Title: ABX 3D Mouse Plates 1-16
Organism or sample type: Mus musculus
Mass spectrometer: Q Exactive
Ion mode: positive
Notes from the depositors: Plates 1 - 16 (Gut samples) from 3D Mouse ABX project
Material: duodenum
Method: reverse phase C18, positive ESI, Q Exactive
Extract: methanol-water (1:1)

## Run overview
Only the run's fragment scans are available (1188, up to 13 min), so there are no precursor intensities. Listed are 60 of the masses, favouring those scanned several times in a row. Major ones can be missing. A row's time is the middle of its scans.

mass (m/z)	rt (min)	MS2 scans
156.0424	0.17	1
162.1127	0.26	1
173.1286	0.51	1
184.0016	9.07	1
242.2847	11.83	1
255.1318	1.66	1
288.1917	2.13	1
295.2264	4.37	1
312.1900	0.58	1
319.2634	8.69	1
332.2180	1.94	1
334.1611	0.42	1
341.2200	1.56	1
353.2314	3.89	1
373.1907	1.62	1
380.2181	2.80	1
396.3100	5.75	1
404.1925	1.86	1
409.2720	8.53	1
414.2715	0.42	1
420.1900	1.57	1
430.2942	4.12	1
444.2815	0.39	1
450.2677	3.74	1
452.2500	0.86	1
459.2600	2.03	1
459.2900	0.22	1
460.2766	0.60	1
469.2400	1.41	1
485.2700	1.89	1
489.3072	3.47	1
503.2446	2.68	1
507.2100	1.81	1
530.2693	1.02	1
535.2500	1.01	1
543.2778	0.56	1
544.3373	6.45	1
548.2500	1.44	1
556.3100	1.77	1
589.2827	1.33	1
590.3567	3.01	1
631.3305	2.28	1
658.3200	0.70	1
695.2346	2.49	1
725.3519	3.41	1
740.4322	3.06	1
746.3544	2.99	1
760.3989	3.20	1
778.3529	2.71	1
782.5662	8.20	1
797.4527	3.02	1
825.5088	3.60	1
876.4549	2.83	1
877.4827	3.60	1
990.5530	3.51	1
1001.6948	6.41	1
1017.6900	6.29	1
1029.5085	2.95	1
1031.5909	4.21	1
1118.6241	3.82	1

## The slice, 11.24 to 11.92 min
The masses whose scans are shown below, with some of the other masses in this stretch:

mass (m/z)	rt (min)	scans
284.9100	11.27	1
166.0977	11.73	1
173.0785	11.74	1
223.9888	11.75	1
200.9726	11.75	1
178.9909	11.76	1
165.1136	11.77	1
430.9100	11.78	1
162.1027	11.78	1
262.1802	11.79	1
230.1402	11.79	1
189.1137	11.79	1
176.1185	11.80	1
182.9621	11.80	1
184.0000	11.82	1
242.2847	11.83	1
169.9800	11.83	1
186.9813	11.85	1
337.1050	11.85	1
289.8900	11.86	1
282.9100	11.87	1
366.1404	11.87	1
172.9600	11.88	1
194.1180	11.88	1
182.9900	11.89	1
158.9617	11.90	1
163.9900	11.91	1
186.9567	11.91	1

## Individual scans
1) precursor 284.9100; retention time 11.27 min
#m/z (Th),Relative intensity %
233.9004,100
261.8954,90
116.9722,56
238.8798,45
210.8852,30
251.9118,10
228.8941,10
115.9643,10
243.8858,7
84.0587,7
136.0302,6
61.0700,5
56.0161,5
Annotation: Reads as inorganic or metal-containing ion.

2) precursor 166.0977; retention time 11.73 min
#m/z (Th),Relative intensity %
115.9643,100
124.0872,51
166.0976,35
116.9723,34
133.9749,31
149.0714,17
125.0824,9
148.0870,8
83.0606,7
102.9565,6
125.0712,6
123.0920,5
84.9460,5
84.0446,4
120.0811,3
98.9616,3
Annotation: Neutral losses: NH3 to 149.0714, C2H2O to 124.0872. Ion formula C8H12N3O+; adduct and structure open. This scan alone may not settle the call. Some main peaks are unassigned, so the spectrum may be mixed.

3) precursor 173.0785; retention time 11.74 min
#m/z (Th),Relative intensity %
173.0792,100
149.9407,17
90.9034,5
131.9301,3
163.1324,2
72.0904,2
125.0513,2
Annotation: Tentative composition C6H14NaO4+.

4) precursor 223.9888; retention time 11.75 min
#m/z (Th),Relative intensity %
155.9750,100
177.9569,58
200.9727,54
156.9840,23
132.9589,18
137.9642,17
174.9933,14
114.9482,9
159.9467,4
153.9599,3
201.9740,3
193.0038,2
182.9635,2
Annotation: Reads as inorganic or metal-containing ion.

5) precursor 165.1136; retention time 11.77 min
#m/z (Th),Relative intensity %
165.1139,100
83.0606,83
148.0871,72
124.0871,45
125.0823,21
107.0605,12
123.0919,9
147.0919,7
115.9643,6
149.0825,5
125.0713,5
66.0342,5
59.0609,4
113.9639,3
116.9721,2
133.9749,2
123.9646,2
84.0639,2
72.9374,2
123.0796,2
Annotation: Ion formula C8H13N4+; adduct and structure open.

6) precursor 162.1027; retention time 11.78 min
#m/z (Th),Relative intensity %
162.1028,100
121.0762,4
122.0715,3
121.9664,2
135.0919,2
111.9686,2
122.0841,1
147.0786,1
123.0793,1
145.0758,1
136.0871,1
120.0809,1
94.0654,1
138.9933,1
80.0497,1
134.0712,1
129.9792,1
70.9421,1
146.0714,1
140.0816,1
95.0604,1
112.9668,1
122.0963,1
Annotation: Peaks explained: 145.0758 C9H9N2+, 135.0919 C8H11N2+, 122.0715 C6H8N3+, 121.0762 C7H9N2+. Ion formula C9H12N3+; adduct and structure open.

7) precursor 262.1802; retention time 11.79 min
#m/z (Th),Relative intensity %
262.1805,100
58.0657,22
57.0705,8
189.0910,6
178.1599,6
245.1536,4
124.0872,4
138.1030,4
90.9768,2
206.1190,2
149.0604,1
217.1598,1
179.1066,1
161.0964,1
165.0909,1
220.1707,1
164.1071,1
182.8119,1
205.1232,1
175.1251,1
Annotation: Peaks explained: 189.0910 C12H13O2+, 58.0657 C3H8N+, 57.0705 C4H9+. Ion formula C16H24NO2+; adduct and structure open.

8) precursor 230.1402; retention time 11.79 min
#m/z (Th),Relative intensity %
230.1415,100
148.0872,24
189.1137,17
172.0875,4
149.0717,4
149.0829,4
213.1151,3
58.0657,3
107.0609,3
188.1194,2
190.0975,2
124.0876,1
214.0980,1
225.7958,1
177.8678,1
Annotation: Assigned product ions: 189.1137 C10H13N4+, 172.0875 C10H10N3+, 148.0872 C8H10N3+. Ion formula C12H16N5+; adduct and structure open.

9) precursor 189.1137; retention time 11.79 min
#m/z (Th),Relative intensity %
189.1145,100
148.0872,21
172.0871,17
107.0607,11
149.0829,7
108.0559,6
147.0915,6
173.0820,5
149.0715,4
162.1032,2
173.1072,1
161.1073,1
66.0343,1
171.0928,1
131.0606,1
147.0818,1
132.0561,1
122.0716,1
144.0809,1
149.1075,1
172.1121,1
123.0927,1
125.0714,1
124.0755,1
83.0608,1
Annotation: Assigned product ions: 172.0871 C10H10N3+, 148.0872 C8H10N3+. Ion formula C10H13N4+; adduct and structure open. May be an in-source fragment.

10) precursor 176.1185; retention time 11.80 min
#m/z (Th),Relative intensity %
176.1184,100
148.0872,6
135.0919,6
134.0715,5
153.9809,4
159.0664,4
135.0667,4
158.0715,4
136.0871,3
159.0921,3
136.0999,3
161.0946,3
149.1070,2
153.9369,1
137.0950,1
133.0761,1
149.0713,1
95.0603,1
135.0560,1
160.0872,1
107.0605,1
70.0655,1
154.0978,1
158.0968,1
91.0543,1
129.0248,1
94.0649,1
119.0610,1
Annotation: Fragments: 148.0872 C8H10N3+, 135.0919 C8H11N2+. Ion formula C10H14N3+; adduct and structure open.

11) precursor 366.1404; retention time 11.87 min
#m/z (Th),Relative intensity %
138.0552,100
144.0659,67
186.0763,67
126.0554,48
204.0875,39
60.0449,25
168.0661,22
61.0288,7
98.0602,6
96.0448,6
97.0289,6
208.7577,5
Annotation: Fragments: 186.0763 C8H12NO4+, 144.0659 C6H10NO3+, 138.0552 C7H8NO2+. Ion formula C14H24NO10+; adduct and structure open. Likely class: Organooxygen compounds.

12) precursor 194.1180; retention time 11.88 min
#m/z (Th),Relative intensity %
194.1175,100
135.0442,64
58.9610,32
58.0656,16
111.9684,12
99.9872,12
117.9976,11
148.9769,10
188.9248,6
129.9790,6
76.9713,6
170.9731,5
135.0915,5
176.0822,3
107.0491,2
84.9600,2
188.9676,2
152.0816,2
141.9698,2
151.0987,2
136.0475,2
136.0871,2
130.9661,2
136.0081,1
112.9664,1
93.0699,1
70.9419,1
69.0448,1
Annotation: Peaks explained: 135.0442 C8H7O2+, 58.0656 C3H8N+. Ion formula C11H16NO2+; adduct and structure open.
Structure candidates for C11H16NO2 [M]+, most likely first:
  39% (4-carboxyphenyl)methyl-trimethylazanium, C[N+](C)(C)Cc1ccc(C(=O)O)cc1
  25% (3-carboxyphenyl)methyl-trimethylazanium, C[N+](C)(C)Cc1cccc(C(=O)O)c1
  36% not listed

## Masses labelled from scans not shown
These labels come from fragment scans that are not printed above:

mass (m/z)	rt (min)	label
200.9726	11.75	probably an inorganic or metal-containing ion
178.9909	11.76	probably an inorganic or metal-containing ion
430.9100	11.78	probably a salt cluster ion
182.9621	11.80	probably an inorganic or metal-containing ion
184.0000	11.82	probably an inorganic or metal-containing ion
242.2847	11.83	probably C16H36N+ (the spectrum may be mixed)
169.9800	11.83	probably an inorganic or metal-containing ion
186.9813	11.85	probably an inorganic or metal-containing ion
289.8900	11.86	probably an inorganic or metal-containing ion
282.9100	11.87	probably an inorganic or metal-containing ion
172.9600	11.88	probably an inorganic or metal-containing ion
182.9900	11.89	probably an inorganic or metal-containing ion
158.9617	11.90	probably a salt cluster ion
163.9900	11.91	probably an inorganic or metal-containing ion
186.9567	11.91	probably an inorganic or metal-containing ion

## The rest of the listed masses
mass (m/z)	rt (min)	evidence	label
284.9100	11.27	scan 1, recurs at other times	probably an inorganic or metal-containing ion (perhaps background, or a peak's tail)
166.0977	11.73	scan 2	probably C8H12N3O+ (the spectrum may be mixed)
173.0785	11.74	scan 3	tentatively C6H14NaO4+
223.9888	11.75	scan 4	probably an inorganic or metal-containing ion
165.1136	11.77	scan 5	C8H13N4+
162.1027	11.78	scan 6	C9H12N3+
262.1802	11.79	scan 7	C16H24NO2+
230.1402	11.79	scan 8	C12H16N5+
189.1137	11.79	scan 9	C10H13N4+
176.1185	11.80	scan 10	C10H14N3+
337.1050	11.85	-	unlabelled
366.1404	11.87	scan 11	C14H24NO10+
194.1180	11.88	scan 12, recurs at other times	C11H16NO2+ (perhaps background, or a peak's tail)